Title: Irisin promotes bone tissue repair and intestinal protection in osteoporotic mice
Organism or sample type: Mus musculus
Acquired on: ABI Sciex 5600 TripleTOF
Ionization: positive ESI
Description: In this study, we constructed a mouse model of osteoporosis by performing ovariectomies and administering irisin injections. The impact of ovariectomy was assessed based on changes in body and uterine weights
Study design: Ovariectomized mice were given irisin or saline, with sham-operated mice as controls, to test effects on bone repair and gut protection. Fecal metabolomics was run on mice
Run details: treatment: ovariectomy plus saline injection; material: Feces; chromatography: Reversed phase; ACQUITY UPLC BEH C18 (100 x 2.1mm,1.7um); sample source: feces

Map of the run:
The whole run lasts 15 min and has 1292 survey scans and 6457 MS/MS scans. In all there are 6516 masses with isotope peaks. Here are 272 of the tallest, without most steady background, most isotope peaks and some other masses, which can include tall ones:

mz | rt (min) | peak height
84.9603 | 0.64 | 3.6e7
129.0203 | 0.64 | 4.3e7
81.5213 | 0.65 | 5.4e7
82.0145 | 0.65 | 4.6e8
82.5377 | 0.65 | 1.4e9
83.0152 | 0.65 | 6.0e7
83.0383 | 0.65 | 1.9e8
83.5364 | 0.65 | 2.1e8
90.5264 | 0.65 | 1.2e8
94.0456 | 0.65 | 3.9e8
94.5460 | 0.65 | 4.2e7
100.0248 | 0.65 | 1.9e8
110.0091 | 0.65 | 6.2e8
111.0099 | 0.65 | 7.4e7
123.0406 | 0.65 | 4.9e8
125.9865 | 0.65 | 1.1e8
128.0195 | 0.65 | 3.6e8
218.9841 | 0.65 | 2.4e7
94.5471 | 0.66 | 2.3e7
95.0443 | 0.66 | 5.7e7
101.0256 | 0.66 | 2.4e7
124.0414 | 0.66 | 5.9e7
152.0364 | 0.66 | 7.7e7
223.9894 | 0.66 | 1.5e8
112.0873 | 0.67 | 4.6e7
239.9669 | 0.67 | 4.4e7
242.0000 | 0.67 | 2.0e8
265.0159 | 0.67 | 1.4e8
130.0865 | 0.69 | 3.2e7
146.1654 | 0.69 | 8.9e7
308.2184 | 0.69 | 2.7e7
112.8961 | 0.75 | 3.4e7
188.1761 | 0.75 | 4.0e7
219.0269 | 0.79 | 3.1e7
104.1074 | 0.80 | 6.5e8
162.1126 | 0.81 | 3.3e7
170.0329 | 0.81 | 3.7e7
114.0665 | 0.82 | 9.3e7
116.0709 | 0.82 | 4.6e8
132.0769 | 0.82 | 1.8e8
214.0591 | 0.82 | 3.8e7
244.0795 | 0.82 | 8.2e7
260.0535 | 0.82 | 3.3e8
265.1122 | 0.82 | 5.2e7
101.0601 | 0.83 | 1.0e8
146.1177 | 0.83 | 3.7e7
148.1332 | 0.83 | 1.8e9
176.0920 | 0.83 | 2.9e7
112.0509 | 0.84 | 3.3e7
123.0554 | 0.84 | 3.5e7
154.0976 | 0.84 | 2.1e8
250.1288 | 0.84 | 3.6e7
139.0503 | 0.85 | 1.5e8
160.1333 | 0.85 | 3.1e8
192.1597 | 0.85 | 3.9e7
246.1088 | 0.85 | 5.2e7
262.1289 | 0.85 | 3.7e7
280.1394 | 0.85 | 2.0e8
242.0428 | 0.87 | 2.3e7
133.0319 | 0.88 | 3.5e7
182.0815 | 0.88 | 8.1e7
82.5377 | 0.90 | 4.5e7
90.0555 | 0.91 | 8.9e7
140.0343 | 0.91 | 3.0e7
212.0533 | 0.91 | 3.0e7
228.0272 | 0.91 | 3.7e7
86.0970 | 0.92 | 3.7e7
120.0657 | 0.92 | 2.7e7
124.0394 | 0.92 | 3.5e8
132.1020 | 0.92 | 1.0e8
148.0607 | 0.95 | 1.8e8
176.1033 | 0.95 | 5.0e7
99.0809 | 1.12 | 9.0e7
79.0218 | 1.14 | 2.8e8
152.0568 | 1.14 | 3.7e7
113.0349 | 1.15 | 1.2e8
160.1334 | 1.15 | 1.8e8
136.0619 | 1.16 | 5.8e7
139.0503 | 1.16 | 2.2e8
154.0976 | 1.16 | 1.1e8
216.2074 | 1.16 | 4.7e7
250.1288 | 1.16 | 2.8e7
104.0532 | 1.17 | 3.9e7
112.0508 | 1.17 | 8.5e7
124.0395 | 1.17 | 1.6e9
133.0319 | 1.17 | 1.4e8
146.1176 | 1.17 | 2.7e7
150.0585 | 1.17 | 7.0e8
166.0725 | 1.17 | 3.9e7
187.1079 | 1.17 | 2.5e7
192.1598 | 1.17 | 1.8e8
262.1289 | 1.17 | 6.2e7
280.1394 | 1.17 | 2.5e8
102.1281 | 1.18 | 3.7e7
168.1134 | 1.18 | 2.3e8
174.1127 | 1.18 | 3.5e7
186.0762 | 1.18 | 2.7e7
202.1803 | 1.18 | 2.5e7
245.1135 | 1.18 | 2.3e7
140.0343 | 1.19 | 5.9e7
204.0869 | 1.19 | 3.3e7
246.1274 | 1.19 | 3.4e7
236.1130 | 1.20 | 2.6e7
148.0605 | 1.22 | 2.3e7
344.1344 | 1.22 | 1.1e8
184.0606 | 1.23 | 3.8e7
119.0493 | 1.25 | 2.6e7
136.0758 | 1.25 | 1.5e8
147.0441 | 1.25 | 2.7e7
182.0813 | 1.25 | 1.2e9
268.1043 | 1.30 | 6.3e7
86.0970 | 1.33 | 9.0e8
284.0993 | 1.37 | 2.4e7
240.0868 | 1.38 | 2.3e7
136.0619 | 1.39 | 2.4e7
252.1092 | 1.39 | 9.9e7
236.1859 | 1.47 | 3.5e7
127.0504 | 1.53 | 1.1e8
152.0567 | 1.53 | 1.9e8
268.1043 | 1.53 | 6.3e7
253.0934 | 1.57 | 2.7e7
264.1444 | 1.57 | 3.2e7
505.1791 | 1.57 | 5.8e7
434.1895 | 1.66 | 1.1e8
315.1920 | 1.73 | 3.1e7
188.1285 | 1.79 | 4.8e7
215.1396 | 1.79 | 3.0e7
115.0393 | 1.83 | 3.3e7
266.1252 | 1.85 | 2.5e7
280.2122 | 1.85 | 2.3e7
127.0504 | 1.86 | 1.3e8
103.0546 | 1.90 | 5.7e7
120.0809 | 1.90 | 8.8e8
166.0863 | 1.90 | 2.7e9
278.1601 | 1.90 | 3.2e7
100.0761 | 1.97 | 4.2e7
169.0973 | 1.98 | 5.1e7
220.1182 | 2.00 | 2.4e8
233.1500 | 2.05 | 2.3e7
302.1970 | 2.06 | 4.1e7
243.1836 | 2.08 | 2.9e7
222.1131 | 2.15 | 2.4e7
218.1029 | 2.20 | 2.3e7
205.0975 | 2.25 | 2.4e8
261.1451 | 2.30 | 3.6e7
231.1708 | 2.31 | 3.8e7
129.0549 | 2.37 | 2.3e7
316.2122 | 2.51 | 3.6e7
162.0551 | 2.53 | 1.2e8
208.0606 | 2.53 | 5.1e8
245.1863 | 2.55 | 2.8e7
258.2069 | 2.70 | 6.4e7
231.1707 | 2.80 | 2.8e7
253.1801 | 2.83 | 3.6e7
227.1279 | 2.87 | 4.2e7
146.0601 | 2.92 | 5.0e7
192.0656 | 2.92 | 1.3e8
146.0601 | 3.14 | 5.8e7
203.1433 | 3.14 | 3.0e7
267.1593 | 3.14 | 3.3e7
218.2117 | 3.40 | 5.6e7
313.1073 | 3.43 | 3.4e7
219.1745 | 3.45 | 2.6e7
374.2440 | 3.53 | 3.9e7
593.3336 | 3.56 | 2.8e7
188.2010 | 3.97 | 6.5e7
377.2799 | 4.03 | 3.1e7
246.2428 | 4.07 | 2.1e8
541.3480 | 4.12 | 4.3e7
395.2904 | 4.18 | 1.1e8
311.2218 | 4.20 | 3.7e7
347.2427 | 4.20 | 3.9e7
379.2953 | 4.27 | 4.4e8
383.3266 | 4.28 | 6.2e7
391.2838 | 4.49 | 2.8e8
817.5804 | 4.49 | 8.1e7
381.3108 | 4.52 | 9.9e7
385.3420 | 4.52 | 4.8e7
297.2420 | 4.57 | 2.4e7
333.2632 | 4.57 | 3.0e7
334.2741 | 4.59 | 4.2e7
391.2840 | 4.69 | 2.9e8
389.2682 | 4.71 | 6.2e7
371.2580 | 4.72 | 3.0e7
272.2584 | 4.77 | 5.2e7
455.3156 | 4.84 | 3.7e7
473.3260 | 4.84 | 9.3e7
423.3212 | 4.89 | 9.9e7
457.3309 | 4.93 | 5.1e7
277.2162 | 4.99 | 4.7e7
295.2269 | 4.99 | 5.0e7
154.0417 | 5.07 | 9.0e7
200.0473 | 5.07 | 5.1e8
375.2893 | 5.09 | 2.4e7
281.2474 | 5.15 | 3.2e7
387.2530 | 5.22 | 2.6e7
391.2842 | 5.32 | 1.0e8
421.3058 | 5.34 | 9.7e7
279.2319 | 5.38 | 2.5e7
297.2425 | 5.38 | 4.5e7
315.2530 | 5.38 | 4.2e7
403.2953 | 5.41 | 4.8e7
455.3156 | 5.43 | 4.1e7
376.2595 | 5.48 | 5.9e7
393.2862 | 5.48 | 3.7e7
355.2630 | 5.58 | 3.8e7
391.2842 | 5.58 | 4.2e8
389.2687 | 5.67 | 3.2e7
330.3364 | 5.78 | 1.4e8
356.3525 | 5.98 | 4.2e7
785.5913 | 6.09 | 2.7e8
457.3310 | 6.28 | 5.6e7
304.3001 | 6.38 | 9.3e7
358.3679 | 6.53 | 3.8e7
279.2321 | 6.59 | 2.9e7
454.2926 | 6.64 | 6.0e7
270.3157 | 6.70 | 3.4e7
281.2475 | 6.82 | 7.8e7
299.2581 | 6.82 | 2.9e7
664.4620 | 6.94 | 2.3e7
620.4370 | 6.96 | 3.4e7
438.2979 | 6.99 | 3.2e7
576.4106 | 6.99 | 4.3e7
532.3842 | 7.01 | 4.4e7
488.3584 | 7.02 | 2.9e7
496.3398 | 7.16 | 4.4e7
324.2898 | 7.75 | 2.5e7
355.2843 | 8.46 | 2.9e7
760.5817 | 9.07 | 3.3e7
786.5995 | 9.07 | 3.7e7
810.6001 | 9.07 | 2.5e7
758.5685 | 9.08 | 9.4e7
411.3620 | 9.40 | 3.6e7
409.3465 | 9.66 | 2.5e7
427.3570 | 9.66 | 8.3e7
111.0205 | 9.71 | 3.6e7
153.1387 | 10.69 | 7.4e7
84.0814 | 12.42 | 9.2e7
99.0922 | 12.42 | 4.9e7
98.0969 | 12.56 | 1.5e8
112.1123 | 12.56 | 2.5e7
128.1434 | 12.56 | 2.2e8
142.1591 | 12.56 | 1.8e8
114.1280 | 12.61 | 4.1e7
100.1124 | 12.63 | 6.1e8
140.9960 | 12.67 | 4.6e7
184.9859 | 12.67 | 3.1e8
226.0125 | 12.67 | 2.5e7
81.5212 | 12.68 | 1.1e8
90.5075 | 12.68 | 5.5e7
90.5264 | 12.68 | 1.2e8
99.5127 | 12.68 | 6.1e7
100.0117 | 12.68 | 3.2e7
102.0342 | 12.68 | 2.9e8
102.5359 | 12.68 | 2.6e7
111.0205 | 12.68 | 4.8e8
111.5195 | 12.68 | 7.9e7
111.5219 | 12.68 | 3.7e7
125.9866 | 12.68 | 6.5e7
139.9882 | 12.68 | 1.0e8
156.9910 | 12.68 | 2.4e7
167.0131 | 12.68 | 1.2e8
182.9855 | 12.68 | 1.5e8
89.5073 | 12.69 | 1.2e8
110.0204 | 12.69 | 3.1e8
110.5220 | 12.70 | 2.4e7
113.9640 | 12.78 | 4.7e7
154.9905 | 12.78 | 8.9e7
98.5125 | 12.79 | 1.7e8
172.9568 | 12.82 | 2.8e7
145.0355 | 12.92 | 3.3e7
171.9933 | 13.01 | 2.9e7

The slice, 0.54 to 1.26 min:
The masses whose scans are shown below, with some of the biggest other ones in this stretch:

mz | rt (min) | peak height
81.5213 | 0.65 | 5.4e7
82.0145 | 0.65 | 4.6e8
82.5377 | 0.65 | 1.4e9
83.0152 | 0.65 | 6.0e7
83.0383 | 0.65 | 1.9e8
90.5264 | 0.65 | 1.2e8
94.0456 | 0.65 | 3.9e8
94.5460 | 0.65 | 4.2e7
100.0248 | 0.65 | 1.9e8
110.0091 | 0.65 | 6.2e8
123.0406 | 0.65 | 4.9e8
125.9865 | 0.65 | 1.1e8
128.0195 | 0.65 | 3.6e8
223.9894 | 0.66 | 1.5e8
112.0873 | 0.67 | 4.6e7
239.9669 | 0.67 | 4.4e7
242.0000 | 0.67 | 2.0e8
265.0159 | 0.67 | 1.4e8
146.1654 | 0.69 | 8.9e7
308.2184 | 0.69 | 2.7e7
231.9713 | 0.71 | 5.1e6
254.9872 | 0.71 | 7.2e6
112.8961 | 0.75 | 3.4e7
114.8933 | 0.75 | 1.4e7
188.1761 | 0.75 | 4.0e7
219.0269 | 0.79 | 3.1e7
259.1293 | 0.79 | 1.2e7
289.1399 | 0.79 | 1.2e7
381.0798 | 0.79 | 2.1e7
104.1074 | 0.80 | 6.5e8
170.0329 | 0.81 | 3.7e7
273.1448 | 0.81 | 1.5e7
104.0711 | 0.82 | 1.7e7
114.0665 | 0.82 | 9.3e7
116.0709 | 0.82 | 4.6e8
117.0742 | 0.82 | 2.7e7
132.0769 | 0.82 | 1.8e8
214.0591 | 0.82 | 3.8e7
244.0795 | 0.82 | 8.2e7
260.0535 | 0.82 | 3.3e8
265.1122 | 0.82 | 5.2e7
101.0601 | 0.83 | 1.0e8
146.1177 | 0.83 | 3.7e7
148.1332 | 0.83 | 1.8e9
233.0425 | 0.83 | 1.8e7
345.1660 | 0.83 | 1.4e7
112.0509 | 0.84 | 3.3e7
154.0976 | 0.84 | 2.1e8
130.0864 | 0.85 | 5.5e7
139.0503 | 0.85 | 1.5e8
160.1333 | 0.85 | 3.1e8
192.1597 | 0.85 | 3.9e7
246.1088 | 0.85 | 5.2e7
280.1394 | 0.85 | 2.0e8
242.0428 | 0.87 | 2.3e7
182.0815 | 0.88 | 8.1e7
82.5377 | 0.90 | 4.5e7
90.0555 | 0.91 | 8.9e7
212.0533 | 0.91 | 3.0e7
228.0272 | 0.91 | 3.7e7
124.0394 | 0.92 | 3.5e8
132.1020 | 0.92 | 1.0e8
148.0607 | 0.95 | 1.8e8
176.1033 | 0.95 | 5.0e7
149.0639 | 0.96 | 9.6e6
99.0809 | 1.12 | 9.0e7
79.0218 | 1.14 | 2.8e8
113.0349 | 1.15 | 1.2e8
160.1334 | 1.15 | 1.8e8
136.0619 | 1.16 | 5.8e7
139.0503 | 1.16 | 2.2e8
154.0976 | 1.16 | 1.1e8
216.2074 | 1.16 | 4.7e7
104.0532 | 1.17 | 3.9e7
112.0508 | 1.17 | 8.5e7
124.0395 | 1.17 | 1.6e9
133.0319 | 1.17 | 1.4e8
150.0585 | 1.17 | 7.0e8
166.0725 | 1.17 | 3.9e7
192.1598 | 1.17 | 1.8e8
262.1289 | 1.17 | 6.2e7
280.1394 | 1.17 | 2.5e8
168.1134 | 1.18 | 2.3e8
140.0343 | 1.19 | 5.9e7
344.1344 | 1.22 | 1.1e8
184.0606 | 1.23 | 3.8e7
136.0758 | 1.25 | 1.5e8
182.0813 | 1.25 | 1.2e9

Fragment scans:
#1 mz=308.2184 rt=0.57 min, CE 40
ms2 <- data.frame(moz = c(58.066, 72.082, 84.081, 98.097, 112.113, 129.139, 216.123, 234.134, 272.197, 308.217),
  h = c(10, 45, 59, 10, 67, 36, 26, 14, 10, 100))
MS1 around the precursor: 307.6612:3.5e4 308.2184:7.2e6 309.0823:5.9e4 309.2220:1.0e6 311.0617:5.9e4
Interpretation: Fragments with one fitting formula: 129.139 C7H17N2+, 112.113 C7H14N+, 98.097 C6H12N+, 84.081 C5H10N+, 72.082 C4H10N+, 58.066 C3H8N+. Often a marker: 84.081 (lysine or pipecolate immonium); isomers are possible. Ranked ion formulas (unconfirmed): C13H30N3O5+ 0.09. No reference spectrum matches.

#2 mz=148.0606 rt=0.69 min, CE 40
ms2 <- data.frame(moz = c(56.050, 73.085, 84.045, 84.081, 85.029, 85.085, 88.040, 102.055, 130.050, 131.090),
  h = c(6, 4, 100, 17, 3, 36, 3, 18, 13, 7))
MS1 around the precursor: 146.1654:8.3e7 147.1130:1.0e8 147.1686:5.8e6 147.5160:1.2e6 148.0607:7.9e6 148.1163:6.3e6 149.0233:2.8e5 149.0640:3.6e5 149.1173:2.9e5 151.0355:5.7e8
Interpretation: Likely glutamic acid, NC(CCC(=O)O)C(=O)O (C5H9NO4, [M+H]+).
Candidates for C5H9NO4 [M+H]+, with the chance of each: glutamic acid, NC(CCC(=O)O)C(=O)O (90%); none of these (10%)
Annotated peaks: 56.050 = C3H6N+; 84.045 = C4H6NO+; 102.055 = C4H8NO2+; 130.050 = C5H8NO3+

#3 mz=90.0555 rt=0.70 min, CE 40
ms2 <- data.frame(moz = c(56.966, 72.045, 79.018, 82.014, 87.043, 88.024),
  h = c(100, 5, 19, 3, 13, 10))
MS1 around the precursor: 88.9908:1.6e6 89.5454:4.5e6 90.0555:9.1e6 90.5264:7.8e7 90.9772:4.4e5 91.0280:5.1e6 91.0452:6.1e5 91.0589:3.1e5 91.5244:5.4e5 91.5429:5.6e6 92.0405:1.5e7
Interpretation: Best ion formula, uncertain: C3H8NO2+. Some main peaks are unassigned, so the spectrum may be mixed. The spectrum may be mixed.

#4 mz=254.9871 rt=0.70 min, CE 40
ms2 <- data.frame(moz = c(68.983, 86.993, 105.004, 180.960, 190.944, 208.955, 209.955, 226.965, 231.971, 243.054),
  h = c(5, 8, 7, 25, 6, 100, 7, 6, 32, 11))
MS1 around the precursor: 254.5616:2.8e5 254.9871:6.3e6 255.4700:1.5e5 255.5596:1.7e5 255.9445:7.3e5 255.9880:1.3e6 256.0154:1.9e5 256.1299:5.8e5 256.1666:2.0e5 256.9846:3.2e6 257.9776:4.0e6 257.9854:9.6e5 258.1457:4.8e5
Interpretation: Likely inorganic or metal-containing ion.

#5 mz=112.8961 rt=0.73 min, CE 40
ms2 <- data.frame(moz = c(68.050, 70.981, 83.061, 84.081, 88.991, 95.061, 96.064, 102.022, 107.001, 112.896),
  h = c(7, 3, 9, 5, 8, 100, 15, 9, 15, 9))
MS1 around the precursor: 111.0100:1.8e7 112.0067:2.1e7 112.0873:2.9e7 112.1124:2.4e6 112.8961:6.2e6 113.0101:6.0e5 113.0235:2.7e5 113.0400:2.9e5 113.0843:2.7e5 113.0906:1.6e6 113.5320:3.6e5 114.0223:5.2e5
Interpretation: No formula scored well. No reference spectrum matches. The spectrum may be mixed.

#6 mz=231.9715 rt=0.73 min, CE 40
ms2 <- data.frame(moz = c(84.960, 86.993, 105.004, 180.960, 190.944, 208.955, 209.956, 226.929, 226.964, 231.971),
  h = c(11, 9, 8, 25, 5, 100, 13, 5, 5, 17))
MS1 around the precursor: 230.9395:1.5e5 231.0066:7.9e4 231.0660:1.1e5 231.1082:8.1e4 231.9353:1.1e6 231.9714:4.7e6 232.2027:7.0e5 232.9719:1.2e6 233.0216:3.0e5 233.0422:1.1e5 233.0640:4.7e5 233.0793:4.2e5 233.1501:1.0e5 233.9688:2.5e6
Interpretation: Likely inorganic or metal-containing ion.

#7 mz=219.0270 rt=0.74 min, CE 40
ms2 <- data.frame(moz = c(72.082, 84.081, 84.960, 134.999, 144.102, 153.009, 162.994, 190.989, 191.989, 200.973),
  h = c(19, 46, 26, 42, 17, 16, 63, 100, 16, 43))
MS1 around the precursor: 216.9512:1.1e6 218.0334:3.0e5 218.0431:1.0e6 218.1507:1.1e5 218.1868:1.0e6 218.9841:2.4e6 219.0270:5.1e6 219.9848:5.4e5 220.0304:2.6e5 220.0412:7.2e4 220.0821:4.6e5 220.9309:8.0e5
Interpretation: No formula scored well. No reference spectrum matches.

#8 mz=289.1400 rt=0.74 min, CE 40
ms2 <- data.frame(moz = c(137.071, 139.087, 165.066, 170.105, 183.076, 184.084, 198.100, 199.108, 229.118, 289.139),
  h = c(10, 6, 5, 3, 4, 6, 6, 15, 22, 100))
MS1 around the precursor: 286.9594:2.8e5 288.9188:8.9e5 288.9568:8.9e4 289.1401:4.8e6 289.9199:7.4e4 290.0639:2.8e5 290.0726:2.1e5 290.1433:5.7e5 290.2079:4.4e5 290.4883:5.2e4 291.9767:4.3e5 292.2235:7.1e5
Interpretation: No formula scored well. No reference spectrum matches.

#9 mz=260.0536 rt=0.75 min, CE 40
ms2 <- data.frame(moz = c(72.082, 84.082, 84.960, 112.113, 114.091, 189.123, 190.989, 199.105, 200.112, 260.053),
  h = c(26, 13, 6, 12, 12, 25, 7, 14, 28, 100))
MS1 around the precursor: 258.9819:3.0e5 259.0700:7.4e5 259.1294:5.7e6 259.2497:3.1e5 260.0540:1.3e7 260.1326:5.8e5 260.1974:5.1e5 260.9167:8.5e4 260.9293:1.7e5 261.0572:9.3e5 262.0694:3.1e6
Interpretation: Fragments with one fitting formula: 72.082 C4H10N+. No formula scored well. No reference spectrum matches.

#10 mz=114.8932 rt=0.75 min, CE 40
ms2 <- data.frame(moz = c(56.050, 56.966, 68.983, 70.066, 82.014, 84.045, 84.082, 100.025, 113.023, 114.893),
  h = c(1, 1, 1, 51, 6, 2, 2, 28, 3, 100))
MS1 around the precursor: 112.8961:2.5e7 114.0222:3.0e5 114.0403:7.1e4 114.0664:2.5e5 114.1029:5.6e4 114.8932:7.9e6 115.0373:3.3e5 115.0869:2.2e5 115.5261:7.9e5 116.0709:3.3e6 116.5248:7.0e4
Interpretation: No formula scored well. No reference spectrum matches.

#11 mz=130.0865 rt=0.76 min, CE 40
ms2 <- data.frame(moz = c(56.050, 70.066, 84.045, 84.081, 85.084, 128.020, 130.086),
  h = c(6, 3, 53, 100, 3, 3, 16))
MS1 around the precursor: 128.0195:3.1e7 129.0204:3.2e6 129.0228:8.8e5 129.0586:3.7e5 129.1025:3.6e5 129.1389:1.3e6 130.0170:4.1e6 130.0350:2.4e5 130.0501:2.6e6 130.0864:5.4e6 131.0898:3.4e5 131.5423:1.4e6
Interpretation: [M+H]+ of C6H11NO2; best candidate, uncertain: Pipecolic acid, O=C(O)C1CCCCN1. The spectrum may be mixed.
Candidates for C6H11NO2 [M+H]+, with the chance of each: Pipecolic acid, O=C(O)C1CCCCN1 (70%); none of these (30%)
Annotated peaks: 56.050 = C3H6N+; 84.045 = C4H6NO+; 84.081 = C5H10N+; 130.086 = C6H12NO2+ precursor

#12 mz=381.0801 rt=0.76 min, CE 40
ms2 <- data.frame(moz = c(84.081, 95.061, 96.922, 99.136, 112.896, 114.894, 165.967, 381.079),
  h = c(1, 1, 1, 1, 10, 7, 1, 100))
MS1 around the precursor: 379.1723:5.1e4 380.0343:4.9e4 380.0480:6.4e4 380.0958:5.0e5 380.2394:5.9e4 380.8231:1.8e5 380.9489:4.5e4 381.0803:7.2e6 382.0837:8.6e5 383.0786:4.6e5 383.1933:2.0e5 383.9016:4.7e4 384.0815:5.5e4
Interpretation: Likely inorganic or metal-containing ion.

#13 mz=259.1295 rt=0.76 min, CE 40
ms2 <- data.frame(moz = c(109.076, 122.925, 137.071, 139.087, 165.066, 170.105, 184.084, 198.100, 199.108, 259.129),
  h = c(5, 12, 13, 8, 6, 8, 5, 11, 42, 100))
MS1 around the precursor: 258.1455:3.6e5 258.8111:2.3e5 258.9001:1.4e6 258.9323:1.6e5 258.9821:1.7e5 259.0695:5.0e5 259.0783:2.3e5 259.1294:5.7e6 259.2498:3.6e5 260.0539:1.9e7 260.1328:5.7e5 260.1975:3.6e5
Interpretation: Precursor loses C2H4O2 to 199.108. Ranked ion formulas (unconfirmed): C11H19N2O5+ 0.81. If right, neutral C11H18N2O5, [M+H]+. Assuming C11H19N2O5+: assigned product ions: 199.108 C9H15N2O3+, 165.066 C8H9N2O2+, 139.087 C7H11N2O+, 137.071 C7H9N2O+, 109.076 C6H9N2+. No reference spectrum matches.

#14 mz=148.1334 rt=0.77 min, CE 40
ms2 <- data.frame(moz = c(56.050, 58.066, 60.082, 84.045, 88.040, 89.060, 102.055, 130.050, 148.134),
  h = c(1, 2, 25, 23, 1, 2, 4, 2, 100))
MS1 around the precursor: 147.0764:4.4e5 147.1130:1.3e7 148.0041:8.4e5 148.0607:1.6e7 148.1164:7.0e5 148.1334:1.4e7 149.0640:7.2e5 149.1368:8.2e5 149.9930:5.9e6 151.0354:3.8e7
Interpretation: Ion formula C7H18NO2+; adduct and structure open. The spectrum may be mixed.

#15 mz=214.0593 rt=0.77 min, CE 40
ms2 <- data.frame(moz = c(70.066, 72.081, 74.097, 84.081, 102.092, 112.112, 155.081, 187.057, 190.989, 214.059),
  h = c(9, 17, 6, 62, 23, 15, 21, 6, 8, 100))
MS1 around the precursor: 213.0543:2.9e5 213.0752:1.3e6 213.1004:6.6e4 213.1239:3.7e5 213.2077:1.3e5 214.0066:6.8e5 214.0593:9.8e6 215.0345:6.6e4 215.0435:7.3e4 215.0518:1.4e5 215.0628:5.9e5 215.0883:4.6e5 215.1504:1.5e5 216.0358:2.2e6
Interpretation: [M+K]+ of C6H13N3O3; best candidate, uncertain: Citrulline, NC(=O)NCCCC(N)C(=O)O. This ion alone may not settle the call.
Annotated peaks: 70.066 = C4H8N+; 72.081 = C4H10N+; 74.097 = C4H12N+; 84.081 = C5H10N+; 102.092 = C5H12NO+; 214.059 = C6H13KN3O3+ precursor

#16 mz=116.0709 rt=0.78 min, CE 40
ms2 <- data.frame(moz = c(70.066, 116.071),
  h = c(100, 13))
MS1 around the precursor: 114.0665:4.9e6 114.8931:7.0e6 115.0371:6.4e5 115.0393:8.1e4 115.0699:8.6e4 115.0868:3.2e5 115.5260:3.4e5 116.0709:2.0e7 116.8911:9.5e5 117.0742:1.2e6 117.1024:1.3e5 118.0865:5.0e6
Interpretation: [M+H]+ of C5H9NO2; probably Proline, O=C(O)C1CCCN1 or a near isomer.
Candidates for C5H9NO2 [M+H]+, with the chance of each: Proline, O=C(O)C1CCCN1 (46%); none of these (54%)
Annotated peaks: 70.066 = C4H8N+; 116.071 = C5H10NO2+ precursor

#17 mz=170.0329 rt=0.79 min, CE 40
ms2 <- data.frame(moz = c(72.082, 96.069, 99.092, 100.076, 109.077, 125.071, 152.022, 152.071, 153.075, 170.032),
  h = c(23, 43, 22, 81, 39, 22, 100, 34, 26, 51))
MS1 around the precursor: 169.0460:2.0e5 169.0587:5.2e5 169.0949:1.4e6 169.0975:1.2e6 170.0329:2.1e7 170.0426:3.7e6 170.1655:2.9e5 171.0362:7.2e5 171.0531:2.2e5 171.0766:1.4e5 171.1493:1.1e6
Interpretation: Ion formula C4H9KN3O2+; adduct and structure open. This ion alone may not settle the call. Some main peaks are unassigned, so the spectrum may be mixed.

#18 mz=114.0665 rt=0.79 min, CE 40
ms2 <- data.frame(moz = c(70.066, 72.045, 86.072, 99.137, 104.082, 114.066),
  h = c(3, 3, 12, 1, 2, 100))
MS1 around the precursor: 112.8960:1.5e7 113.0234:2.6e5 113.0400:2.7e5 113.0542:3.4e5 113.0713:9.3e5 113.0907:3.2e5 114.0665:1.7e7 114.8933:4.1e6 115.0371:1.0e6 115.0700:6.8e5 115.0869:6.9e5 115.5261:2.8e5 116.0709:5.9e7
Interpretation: Ion C4H8N3O+, likely [M+H]+ of C4H7N3O; structure open.
Candidates for C4H7N3O [M+H]+, with the chance of each: Creatinine, Cn1cc(O)nc1N (17%); none of these (83%)
Annotated peaks: 72.045 = C3H6NO+; 86.072 = C3H8N3+; 114.066 = C4H8N3O+ precursor

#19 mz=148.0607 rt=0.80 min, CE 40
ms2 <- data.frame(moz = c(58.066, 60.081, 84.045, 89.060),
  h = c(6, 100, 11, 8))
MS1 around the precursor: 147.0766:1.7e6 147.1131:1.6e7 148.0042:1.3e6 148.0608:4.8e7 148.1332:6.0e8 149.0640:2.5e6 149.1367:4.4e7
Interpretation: Likely glutamic acid, NC(CCC(=O)O)C(=O)O (C5H9NO4, [M+H]+). The spectrum may be mixed.
Candidates for C5H9NO4 [M+H]+, with the chance of each: glutamic acid, NC(CCC(=O)O)C(=O)O (88%); none of these (12%)
Annotated peaks: 58.066 = C3H8N+; 60.081 = C3H10N+; 84.045 = C4H6NO+; 89.060 = C4H9O2+

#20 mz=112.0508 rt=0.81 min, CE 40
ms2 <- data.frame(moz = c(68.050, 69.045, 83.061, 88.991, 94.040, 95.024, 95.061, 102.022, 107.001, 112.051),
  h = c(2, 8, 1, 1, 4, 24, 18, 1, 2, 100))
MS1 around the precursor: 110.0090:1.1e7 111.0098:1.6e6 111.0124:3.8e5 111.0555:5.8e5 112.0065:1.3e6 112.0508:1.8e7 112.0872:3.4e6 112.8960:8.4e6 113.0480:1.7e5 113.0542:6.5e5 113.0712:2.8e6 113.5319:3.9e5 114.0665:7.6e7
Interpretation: Likely Cytosine, N=c1ccnc(O)[nH]1 (C4H5N3O, [M+H]+). A better scan would help confirm this.
Candidates for C4H5N3O [M+H]+, with the chance of each: Cytosine, N=c1ccnc(O)[nH]1 (85%); none of these (15%)
Annotated peaks: 69.045 = C3H5N2+; 94.040 = C4H4N3+; 95.024 = C4H3N2O+; 112.051 = C4H6N3O+ precursor

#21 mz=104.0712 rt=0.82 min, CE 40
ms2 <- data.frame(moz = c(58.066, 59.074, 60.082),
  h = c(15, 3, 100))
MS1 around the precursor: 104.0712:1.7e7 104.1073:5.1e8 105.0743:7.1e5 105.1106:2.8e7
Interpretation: Ion C4H10NO2+, likely [M+H]+ of C4H9NO2; structure open. The spectrum may be mixed.
Annotated peaks: 58.066 = C3H8N+; 60.082 = C3H10N+

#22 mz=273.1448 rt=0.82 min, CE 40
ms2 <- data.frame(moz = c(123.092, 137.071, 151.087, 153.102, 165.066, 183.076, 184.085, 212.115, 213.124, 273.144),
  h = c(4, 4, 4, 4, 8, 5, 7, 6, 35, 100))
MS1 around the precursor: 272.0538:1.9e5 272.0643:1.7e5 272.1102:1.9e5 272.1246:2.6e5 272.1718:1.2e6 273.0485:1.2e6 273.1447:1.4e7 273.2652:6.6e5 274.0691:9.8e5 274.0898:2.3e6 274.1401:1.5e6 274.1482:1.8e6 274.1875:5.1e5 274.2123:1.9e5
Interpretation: [M+H]+ of C12H20N2O5; best candidate, uncertain: CCNC1=C(OC)C(=NCC(=O)O)CC(O)(CO)C1.
Candidates for C12H20N2O5 [M+H]+, with the chance of each: CCNC1=C(OC)C(=NCC(=O)O)CC(O)(CO)C1 (51%); none of these (49%)
Annotated peaks: 123.092 = C7H11N2+; 137.071 = C7H9N2O+; 151.087 = C8H11N2O+; 153.102 = C8H13N2O+; 183.076 = C8H11N2O3+; 184.085 = C8H12N2O3+•; 212.115 = C10H16N2O3+•; 213.124 = C10H17N2O3+; 273.144 = C12H21N2O5+ precursor

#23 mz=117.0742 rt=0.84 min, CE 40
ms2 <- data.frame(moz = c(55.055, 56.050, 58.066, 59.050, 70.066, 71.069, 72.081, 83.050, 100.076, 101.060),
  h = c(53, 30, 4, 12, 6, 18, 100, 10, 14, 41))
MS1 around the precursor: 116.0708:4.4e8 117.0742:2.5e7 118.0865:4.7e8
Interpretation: Precursor loses CH2O2 to 71.069. Fragments with one fitting formula: 55.055 C4H7+. No formula scored well. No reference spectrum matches.

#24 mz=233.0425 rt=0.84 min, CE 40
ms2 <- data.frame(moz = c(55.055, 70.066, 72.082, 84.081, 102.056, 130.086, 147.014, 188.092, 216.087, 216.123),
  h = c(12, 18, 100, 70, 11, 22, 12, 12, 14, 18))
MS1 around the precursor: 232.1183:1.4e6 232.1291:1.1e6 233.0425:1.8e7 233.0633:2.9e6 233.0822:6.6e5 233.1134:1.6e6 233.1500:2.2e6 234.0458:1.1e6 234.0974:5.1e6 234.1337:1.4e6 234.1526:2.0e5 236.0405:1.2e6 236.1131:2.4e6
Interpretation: Fragments with one fitting formula: 102.056 C4H8NO2+, 84.081 C5H10N+, 72.082 C4H10N+, 70.066 C4H8N+. Often a marker: 84.081 (lysine or pipecolate immonium), 70.066 (proline immonium); isomers are possible. No formula scored well. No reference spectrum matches.

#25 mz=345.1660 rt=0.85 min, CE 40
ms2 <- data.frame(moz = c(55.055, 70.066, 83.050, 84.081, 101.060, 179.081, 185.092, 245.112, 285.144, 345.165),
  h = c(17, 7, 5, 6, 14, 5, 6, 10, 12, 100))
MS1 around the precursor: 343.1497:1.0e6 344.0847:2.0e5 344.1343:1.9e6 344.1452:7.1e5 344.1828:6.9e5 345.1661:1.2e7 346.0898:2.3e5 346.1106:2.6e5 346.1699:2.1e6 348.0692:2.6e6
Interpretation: Fragments with one fitting formula: 101.060 C5H9O2+, 84.081 C5H10N+, 83.050 C5H7O+, 70.066 C4H8N+. Often a marker: 84.081 (lysine or pipecolate immonium), 70.066 (proline immonium); isomers are possible. No formula scored well. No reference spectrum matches.

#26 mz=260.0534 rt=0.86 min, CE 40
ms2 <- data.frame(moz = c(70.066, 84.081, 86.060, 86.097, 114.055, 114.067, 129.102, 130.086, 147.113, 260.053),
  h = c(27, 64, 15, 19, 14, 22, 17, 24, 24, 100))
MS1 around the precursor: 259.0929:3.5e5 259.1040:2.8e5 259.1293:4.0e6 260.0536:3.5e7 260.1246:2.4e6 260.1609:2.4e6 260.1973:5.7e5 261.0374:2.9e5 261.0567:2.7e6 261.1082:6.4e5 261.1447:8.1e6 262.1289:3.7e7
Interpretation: Ion C8H15KNO6+, likely [M+K]+ of C8H15NO6; structure open. This ion alone may not settle the call.
Annotated peaks: 70.066 = C4H8N+; 84.081 = C5H10N+; 86.060 = C4H8NO+; 86.097 = C5H12N+; 114.055 = C5H8NO2+; 130.086 = C6H12NO2+; 260.053 = C8H15KNO6+ precursor

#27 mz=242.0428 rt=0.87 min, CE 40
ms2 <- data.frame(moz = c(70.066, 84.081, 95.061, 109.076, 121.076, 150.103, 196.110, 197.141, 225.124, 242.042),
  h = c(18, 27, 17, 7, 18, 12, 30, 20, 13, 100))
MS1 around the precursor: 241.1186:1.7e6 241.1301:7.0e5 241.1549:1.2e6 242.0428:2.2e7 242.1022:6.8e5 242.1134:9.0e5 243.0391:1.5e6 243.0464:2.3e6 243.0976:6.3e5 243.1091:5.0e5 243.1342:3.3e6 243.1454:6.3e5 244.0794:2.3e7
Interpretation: Fragments with one fitting formula: 109.076 C6H9N2+, 95.061 C5H7N2+, 84.081 C5H10N+, 70.066 C4H8N+. Often a marker: 84.081 (lysine or pipecolate immonium), 70.066 (proline immonium); isomers are possible. No formula scored well. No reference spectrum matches.

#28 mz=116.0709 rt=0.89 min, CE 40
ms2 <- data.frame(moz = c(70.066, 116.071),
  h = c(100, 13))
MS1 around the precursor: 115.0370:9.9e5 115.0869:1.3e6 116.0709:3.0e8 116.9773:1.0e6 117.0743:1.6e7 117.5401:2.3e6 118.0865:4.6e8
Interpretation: [M+H]+ of C5H9NO2; probably Proline, O=C(O)C1CCCN1 or a near isomer. Likely class: Carboxylic acids and derivatives.
Candidates for C5H9NO2 [M+H]+, with the chance of each: Proline, O=C(O)C1CCCN1 (46%); none of these (54%)
Annotated peaks: 70.066 = C4H8N+; 116.071 = C5H10NO2+ precursor

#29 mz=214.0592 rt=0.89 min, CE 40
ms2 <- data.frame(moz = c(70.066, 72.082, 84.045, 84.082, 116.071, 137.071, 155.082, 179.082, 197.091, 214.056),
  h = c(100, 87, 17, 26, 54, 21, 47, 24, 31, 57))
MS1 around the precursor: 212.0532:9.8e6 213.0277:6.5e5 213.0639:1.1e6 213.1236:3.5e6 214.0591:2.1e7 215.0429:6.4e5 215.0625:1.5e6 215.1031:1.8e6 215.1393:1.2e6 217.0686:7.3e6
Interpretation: Fragments with one fitting formula: 84.045 C4H6NO+. Often a marker: 84.045 (glutamate or glutamine fragment); isomers are possible. No formula scored well. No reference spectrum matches.

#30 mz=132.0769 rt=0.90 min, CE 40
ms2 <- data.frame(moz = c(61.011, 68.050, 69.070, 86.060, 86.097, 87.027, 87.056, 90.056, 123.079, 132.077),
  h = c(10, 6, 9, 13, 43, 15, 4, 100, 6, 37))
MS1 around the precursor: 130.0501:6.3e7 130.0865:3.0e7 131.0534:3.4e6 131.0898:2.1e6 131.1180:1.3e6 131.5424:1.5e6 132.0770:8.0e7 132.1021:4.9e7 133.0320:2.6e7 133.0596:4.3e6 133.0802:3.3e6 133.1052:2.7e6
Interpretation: Likely Creatine, CN(CC(=O)O)C(=N)N (C4H9N3O2, [M+H]+).
Candidates for C4H9N3O2 [M+H]+, with the chance of each: Creatine, CN(CC(=O)O)C(=N)N (86%); none of these (14%)
Annotated peaks: 87.056 = C3H7N2O+; 90.056 = C3H8NO2+; 132.077 = C4H10N3O2+ precursor

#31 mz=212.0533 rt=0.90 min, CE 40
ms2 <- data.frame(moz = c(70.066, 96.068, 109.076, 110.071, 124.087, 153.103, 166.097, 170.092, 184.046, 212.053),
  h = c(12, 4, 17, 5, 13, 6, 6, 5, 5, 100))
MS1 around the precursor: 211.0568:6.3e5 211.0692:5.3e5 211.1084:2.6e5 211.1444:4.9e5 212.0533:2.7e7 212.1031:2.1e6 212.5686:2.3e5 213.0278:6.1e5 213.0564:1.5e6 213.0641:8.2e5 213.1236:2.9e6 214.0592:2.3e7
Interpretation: Fragments with one fitting formula: 70.066 C4H8N+. Often a marker: 70.066 (proline immonium); isomers are possible. No formula scored well. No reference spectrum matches.

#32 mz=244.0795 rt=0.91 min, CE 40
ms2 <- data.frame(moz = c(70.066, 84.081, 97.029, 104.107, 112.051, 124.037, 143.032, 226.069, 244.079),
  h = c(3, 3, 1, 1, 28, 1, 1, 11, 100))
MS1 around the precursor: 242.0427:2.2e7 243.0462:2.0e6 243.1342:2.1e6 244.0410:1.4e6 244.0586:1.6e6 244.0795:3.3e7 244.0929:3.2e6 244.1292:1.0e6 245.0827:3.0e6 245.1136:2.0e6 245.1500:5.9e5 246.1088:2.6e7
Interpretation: Elutes with scan 26, and together they fit one molecule, C8H15NO6, as [M+K]+ there and [M+Na]+ here. The ion is then C8H15NNaO6+.

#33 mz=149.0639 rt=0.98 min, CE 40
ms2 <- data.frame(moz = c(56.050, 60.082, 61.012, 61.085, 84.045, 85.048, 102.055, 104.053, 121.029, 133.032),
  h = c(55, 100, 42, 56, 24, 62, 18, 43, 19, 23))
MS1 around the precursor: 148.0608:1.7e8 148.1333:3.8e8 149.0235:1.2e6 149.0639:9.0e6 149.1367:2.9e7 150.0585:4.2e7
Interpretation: Ion formula C5H10NO4+; adduct and structure open. What was isolated is the M+1 isotope of that ion. The spectrum may be mixed.

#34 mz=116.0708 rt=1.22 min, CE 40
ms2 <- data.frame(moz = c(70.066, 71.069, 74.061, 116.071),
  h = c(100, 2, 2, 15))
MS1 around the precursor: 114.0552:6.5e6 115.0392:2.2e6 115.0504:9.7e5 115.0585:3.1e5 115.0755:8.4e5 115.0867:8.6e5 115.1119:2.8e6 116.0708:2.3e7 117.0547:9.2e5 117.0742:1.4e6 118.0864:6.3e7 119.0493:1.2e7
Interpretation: Ion formula C5H10NO2+; adduct and structure open. May be an in-source fragment.
Annotated peaks: 70.066 = C4H8N+; 116.071 = C5H10NO2+ precursor

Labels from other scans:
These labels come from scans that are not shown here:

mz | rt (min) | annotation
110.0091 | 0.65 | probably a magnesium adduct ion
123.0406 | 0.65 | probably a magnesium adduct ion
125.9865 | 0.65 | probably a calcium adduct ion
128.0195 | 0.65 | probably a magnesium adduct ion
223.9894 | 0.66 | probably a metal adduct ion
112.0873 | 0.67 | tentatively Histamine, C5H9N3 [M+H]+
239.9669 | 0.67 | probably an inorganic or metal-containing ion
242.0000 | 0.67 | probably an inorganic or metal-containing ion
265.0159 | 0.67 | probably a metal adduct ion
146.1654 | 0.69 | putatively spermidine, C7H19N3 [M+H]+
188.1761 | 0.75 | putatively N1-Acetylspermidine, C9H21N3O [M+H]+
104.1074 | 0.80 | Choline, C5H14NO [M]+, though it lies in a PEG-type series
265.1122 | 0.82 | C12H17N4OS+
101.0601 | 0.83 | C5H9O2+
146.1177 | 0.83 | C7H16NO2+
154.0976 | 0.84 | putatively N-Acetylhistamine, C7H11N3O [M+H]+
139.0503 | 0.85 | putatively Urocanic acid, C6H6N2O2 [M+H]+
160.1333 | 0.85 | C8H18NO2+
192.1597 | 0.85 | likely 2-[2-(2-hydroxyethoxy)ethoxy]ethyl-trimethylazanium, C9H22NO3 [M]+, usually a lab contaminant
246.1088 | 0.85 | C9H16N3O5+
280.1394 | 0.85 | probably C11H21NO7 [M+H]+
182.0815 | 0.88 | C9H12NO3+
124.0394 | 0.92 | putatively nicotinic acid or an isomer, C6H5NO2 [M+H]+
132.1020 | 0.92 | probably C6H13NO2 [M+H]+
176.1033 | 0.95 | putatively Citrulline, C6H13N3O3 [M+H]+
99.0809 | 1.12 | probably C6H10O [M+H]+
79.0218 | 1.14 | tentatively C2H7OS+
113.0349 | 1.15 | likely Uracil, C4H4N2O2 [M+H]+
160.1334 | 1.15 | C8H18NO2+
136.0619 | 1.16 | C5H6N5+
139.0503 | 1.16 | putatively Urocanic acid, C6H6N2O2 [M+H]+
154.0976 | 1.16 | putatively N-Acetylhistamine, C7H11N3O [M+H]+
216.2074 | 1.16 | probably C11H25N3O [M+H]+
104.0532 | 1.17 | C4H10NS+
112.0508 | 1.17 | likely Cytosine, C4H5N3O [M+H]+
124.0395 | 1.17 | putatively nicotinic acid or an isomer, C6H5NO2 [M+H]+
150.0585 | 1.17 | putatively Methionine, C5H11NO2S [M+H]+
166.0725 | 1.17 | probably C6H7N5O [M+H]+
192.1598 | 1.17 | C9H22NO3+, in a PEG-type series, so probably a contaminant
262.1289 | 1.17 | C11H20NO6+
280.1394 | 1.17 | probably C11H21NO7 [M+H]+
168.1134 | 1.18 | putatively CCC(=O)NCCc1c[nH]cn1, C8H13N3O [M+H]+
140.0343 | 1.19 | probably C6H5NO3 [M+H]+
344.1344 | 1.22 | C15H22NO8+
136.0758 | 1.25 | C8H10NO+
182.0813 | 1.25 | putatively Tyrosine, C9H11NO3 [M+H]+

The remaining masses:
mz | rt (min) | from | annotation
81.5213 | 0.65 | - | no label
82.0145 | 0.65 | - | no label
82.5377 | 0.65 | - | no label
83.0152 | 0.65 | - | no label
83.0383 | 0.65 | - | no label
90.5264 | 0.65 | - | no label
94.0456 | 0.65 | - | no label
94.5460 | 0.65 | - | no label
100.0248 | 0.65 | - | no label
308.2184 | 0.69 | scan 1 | no label
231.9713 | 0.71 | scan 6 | probably an inorganic or metal-containing ion
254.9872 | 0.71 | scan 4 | probably an inorganic or metal-containing ion
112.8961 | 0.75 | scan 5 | no label
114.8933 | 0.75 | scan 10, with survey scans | probably an isotope peak of 112.8961
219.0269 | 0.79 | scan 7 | no label
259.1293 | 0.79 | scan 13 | no label
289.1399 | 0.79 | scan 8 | no label
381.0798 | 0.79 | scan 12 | probably an inorganic or metal-containing ion
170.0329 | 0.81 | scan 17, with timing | probably [M+K]+ of the molecule that gives 132.0769 (likely Creatine)
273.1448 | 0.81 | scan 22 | tentatively CCNC1=C(OC)C(=NCC(=O)O)CC(O)(CO)C1, C12H20N2O5 [M+H]+
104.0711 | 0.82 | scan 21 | probably C4H9NO2 [M+H]+ (the spectrum may be mixed)
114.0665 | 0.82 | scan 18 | probably C4H7N3O [M+H]+
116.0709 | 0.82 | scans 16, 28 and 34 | likely Proline or an isomer, C5H9NO2 [M+H]+
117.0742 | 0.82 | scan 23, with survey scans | probably an isotope peak of 116.0709
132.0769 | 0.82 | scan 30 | likely Creatine, C4H9N3O2 [M+H]+
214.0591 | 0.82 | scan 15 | tentatively Citrulline, C6H13N3O3 [M+K]+
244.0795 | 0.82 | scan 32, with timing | probably [M+Na]+ of the molecule that gives 260.0535 (C8H15NO6)
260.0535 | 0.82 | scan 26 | probably C8H15NO6 [M+K]+
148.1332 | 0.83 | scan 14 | probably C7H18NO2+ (the spectrum may be mixed), in a PEG-type series, so probably a contaminant
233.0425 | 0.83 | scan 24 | no label
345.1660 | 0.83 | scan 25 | no label
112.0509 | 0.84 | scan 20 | likely Cytosine, C4H5N3O [M+H]+
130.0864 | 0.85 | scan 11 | tentatively Pipecolic acid, C6H11NO2 [M+H]+ (the spectrum may be mixed)
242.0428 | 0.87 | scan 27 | no label
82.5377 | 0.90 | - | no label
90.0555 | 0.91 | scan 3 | tentatively C3H8NO2+ (the spectrum may be mixed)
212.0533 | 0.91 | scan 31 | no label
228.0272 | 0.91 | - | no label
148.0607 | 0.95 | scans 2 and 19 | likely glutamic acid, C5H9NO4 [M+H]+
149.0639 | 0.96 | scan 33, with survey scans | probably an isotope peak of 148.0607
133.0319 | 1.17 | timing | probably [M+H-NH3]+ of the molecule that gives 150.0585 (putatively Methionine)
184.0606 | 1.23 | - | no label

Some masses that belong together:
- At 0.82 min, 2 masses probably come from one molecule, likely Creatine (C4H9N3O2): 132.0769 [M+H]+ and 170.0329 [M+K]+.
- At 0.82 min, 2 masses probably come from one molecule, C8H15NO6: 260.0535 [M+K]+ and 244.0795 [M+Na]+.
- At 1.17 min, 2 masses probably come from one molecule, putatively Methionine (C5H11NO2S): 150.0585 [M+H]+ and 133.0319 [M+H-NH3]+.